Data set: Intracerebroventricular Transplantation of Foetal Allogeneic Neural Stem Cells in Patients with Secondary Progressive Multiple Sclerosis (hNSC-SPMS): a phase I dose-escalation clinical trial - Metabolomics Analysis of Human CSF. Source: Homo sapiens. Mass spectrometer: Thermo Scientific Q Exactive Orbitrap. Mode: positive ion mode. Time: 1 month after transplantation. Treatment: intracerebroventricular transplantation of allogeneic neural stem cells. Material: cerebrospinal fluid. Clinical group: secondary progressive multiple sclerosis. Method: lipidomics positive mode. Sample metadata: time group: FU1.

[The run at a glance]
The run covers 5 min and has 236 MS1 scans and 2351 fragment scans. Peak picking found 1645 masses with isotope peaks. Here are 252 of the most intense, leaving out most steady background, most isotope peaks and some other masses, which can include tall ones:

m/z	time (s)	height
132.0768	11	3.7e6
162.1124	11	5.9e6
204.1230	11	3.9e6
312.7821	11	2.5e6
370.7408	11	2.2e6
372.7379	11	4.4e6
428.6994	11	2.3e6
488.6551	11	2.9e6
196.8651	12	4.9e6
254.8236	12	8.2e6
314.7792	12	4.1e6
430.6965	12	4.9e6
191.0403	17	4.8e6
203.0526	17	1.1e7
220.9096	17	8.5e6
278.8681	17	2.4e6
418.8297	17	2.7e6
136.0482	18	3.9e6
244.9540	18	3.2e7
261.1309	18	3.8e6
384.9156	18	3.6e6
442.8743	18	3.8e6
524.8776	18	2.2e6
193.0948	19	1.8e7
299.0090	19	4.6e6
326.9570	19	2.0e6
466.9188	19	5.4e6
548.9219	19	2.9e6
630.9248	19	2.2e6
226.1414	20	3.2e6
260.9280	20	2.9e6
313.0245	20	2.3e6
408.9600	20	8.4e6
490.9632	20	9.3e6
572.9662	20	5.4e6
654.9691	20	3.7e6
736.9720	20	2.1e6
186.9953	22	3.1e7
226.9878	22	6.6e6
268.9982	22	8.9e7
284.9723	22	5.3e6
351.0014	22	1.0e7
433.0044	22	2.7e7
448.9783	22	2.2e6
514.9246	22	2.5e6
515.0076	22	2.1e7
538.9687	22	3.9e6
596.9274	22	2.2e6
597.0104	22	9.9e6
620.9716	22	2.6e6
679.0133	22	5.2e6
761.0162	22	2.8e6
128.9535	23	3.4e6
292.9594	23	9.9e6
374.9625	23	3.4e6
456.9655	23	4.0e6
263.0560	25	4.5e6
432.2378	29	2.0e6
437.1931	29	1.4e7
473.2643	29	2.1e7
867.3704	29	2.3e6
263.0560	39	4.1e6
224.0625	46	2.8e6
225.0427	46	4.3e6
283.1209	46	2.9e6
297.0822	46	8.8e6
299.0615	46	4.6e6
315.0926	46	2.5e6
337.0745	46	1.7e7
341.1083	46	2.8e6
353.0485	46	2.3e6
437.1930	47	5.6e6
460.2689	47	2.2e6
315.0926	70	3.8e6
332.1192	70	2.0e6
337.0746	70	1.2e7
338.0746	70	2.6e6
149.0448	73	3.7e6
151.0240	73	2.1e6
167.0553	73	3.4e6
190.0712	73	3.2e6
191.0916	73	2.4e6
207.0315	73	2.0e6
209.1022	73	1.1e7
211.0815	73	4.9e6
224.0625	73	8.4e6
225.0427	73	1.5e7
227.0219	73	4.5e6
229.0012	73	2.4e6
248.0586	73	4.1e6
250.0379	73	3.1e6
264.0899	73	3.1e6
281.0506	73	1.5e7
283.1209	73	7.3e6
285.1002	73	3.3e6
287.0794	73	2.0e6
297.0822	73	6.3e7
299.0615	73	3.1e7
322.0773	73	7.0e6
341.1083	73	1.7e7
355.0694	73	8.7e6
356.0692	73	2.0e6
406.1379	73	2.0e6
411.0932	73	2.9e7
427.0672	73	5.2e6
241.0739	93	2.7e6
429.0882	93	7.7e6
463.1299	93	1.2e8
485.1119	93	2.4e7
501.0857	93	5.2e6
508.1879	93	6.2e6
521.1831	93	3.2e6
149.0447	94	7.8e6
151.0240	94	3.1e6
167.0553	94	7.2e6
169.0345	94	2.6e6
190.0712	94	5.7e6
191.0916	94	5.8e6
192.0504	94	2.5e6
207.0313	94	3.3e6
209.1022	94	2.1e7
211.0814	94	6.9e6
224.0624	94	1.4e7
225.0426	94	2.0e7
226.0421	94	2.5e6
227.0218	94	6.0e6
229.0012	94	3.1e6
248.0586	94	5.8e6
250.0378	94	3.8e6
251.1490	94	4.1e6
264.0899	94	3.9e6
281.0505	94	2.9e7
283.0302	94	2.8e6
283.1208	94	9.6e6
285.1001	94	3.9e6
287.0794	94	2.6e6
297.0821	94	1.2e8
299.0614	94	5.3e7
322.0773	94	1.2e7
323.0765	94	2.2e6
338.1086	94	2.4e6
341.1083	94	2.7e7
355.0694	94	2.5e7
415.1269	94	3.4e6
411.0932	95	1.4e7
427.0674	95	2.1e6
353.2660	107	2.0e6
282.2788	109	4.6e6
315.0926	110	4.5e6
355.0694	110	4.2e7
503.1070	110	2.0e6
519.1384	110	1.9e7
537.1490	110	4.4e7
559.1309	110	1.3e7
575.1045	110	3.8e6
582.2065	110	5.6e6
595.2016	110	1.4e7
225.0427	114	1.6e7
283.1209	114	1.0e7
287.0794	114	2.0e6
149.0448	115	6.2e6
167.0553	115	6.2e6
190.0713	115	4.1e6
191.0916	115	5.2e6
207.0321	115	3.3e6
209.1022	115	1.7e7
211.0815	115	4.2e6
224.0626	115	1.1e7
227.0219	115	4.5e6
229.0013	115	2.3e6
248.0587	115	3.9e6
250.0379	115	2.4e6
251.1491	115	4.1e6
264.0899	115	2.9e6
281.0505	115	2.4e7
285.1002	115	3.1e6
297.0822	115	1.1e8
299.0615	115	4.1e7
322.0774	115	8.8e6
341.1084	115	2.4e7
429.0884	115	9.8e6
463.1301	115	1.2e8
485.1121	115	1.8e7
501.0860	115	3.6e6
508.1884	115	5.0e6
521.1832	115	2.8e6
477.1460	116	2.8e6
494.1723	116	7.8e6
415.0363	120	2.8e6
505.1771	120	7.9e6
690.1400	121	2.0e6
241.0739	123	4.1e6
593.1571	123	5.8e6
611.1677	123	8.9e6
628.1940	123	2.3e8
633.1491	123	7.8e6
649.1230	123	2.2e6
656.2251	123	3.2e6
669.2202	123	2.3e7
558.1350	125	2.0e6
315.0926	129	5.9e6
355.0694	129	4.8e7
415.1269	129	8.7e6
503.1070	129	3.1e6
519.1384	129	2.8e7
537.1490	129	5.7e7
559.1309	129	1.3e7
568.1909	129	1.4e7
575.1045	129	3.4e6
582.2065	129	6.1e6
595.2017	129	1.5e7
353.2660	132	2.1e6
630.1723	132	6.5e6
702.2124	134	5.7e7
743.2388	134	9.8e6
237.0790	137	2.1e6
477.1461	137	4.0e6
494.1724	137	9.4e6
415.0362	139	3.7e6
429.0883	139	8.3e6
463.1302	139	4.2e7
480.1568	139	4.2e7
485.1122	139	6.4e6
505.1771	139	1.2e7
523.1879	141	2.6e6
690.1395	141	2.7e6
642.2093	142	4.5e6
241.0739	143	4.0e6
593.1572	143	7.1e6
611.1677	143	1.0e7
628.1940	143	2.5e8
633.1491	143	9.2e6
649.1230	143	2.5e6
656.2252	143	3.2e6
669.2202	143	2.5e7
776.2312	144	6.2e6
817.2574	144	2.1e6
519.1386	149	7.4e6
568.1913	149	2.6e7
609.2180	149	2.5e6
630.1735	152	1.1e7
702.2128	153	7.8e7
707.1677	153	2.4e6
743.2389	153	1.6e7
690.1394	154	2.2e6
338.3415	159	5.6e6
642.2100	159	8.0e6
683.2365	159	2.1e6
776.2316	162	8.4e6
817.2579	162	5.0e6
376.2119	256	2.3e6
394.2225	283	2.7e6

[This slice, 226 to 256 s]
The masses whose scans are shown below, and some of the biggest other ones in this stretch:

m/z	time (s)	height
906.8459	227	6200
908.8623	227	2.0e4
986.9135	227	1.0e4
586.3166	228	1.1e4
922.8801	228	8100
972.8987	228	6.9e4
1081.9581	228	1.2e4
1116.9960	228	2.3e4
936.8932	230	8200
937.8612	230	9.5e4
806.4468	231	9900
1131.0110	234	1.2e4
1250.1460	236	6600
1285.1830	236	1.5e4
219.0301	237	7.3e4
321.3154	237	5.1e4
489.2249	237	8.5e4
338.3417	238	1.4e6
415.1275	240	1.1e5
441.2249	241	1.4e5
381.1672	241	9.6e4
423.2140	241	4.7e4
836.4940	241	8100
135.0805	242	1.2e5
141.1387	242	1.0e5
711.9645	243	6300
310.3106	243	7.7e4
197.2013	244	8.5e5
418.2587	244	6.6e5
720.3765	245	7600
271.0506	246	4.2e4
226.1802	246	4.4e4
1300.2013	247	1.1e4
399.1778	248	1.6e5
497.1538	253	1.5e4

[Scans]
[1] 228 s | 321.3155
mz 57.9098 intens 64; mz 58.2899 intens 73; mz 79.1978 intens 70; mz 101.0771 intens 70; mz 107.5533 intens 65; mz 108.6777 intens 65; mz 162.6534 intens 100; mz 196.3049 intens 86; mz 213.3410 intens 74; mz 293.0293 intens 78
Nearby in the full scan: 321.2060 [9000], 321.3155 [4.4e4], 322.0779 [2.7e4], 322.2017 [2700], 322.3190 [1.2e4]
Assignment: The ion is C22H41O+. Another ion of the same compound would help confirm this. Much of the strong signal is not assigned to this ion.

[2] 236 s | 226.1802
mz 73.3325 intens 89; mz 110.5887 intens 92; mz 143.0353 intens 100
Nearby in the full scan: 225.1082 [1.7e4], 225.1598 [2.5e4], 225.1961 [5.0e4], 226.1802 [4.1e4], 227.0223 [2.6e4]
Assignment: Best ion formula, uncertain: C13H24NO2+. This scan alone may not settle the call. Much of the strong signal is not assigned to this ion. The spectrum may be mixed.

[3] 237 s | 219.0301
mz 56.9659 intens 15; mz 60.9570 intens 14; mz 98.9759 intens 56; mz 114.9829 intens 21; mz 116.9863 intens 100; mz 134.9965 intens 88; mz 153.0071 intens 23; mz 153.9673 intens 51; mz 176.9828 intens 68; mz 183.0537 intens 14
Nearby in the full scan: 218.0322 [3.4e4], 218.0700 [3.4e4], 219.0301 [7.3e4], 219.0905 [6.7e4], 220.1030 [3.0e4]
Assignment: Likely inorganic or metal-containing ion. (p = 0.80) The spectrum may be mixed.

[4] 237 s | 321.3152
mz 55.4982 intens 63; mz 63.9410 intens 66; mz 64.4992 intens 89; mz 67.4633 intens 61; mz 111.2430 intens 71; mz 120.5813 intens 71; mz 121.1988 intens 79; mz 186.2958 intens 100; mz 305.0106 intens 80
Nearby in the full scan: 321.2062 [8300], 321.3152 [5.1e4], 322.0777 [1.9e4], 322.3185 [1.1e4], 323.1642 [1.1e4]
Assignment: The ion is C22H41O+. Another ion of the same compound would help confirm this. Much of the strong signal is not assigned to this ion.

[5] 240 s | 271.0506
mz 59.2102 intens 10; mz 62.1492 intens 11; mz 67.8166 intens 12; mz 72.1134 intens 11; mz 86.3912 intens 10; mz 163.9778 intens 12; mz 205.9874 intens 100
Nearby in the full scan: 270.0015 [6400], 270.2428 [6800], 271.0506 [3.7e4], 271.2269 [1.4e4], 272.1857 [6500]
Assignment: Likely inorganic or metal-containing ion. This scan alone may not settle the call. (p = 0.78)

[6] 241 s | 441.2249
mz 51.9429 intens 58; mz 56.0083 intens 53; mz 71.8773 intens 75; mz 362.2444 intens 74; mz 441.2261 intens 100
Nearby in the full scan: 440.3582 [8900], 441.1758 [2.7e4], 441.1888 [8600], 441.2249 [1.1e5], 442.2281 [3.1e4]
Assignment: Best ion formula, uncertain: C24H34NaO6+. Much of the strong signal is not assigned to this ion.

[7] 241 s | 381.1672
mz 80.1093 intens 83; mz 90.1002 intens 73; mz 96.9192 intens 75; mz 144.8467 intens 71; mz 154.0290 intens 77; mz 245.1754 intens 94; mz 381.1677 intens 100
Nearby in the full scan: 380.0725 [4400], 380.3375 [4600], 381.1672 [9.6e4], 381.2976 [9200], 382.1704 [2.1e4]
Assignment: The ion is C21H26NaO5+. Another ion of the same compound would help confirm this. Much of the strong signal is not assigned to this ion.

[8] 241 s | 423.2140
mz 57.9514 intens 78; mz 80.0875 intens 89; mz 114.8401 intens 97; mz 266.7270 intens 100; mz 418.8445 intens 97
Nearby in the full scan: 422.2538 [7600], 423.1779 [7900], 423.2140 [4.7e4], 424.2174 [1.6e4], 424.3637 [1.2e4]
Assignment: The ion is C24H32NaO5+. Another ion of the same compound would help confirm this. Much of the strong signal is not assigned to this ion.

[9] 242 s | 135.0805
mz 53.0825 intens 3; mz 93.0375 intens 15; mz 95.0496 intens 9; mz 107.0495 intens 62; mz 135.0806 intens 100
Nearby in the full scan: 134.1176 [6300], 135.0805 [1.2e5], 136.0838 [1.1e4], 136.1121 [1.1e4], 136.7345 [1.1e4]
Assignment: The ion is C9H11O+. (p = 1.00).
Structure candidates, most likely first: 1-phenoxypropan-2-ol, CC(O)COc1ccccc1 as [M+H-H2O]+: 0.15; anol, CC=Cc1ccc(O)cc1 as [M+H]+: 0.05; none of these: 0.80

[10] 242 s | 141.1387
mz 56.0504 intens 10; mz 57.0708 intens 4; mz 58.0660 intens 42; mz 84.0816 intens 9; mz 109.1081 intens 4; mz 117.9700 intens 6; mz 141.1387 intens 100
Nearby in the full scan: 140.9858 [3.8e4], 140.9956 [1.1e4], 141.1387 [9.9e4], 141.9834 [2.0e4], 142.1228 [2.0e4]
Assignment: The ion is C8H17N2+. (p = 1.00)

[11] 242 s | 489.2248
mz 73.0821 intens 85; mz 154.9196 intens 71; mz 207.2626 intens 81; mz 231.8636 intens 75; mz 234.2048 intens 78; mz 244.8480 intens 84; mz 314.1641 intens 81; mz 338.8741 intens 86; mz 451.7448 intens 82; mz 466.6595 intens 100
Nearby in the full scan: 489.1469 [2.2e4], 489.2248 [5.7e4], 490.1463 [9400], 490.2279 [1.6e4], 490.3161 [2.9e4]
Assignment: The ion is C28H34NaO6+. Another ion of the same compound would help confirm this. Much of the strong signal is not assigned to this ion.

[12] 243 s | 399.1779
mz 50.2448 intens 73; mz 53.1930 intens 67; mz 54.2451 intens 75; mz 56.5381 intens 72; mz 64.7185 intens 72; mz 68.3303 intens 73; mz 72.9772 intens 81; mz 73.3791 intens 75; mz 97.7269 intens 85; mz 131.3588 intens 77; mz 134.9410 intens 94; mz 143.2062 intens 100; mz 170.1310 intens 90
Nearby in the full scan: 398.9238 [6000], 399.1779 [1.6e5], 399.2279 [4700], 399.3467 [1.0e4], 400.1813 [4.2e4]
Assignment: Best ion formula, uncertain: C21H28NaO6+. Another ion of the same compound would help confirm this. Much of the strong signal is not assigned to this ion.

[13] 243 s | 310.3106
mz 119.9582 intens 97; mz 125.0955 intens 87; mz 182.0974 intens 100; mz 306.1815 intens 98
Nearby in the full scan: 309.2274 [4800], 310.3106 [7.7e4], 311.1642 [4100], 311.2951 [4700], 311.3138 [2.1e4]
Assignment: Best ion formula, uncertain: C20H40NO+. This scan alone may not settle the call. Much of the strong signal is not assigned to this ion.

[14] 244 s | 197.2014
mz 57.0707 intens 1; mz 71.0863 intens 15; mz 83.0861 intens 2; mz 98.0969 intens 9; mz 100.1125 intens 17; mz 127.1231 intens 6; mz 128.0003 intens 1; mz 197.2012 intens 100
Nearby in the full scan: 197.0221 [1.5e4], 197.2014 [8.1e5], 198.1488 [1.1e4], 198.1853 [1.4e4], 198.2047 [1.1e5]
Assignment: The ion is C12H25N2+. (p = 0.99)

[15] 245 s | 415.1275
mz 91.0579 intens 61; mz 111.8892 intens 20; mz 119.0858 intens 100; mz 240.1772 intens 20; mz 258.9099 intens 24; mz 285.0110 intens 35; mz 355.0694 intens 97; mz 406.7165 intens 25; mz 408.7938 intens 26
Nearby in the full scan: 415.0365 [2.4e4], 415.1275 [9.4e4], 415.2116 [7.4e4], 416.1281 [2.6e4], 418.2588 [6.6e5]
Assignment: Likely siloxane background ion. (p = 0.95) The spectrum may be mixed.

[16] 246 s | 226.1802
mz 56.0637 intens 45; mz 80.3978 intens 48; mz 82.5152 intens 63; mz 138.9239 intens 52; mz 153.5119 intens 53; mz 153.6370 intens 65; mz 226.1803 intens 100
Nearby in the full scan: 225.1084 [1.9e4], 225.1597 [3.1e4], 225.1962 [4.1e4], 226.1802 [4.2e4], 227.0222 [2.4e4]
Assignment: Best ion formula, uncertain: C13H24NO2+. This scan alone may not settle the call. Much of the strong signal is not assigned to this ion. The spectrum may be mixed.

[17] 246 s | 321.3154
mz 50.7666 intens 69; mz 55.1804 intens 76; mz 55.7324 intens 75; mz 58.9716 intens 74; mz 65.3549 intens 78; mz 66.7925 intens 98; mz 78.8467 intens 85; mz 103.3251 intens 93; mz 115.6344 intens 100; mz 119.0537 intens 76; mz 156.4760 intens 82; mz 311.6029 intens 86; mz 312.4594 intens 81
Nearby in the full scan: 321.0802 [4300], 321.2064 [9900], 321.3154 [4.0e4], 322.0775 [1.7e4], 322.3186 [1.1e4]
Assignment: The ion is C22H41O+. Another ion of the same compound would help confirm this. Much of the strong signal is not assigned to this ion.

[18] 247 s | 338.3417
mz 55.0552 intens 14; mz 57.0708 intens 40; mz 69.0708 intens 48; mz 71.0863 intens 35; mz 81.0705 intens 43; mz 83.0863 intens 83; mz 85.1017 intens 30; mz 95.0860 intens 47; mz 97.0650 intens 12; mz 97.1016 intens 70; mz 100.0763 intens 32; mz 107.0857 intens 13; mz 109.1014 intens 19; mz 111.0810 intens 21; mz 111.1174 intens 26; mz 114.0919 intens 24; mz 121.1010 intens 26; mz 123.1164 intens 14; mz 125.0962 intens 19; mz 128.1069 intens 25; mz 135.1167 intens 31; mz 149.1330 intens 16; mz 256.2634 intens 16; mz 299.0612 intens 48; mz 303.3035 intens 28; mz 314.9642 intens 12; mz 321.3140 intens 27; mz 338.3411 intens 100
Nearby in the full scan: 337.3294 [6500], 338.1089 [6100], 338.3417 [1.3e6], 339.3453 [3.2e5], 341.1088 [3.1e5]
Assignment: [M+H]+ of FA 22:1 amide, C22H43NO. (p = 0.92)

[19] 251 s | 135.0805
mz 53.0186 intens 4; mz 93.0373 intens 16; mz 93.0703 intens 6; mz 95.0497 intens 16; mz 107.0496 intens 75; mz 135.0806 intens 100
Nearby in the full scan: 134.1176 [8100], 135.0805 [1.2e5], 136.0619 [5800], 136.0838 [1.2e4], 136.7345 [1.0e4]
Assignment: The ion is C9H11O+. (p = 1.00).
Structure candidates, most likely first: 1-phenoxypropan-2-ol, CC(O)COc1ccccc1 as [M+H-H2O]+: 0.15; anol, CC=Cc1ccc(O)cc1 as [M+H]+: 0.05; none of these: 0.80

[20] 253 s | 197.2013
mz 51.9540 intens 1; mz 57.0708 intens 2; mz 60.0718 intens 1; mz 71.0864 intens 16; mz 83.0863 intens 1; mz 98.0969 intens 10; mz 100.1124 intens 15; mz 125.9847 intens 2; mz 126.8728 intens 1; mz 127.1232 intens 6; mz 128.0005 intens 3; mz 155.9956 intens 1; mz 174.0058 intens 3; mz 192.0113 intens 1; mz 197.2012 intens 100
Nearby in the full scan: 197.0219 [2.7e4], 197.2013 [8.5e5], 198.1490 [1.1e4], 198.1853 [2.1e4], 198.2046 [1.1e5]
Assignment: The ion is C12H25N2+. (p = 0.99)

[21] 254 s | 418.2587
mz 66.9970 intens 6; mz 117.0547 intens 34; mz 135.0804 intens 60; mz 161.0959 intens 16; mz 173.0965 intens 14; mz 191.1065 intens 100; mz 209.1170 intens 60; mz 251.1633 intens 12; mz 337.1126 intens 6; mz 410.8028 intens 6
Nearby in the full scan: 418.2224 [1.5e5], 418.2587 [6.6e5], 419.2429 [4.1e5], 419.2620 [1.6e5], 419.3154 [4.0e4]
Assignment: The ion is C24H36NO5+. (p = 1.00)

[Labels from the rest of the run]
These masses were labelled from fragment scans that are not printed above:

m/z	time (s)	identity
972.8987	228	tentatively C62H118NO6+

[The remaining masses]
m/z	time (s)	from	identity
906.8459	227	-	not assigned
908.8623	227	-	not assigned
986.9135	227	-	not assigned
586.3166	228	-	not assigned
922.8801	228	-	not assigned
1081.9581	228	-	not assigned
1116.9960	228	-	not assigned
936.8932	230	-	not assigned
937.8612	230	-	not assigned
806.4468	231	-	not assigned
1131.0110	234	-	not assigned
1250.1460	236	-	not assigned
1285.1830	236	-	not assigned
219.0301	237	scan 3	probably an inorganic or metal-containing ion
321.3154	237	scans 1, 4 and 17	probably C22H41O+ (the spectrum may be mixed)
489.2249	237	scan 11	probably C28H34NaO6+ (the spectrum may be mixed)
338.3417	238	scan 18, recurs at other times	FA 22:1 amide, C22H43NO [M+H]+, usually a lab contaminant (perhaps background, or a peak's tail)
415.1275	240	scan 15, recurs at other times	probably a siloxane background ion (perhaps background, or a peak's tail)
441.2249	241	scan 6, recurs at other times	tentatively C24H34NaO6+ (the spectrum may be mixed) (perhaps background, or a peak's tail)
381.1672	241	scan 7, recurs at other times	probably C21H26NaO5+ (the spectrum may be mixed) (perhaps background, or a peak's tail)
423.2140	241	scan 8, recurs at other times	probably C24H32NaO5+ (the spectrum may be mixed) (perhaps background, or a peak's tail)
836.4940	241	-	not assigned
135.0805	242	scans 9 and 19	C9H11O+
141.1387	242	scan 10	C8H17N2+
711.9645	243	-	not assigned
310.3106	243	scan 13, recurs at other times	tentatively C20H40NO+ (the spectrum may be mixed) (perhaps background, or a peak's tail)
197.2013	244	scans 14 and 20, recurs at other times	C12H25N2+ (perhaps background, or a peak's tail)
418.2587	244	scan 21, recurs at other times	C24H36NO5+ (perhaps background, or a peak's tail)
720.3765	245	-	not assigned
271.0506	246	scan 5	probably an inorganic or metal-containing ion
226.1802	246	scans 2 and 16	tentatively C13H24NO2+ (the spectrum may be mixed)
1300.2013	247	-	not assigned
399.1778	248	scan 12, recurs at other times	tentatively C21H28NaO6+ (the spectrum may be mixed) (perhaps background, or a peak's tail)
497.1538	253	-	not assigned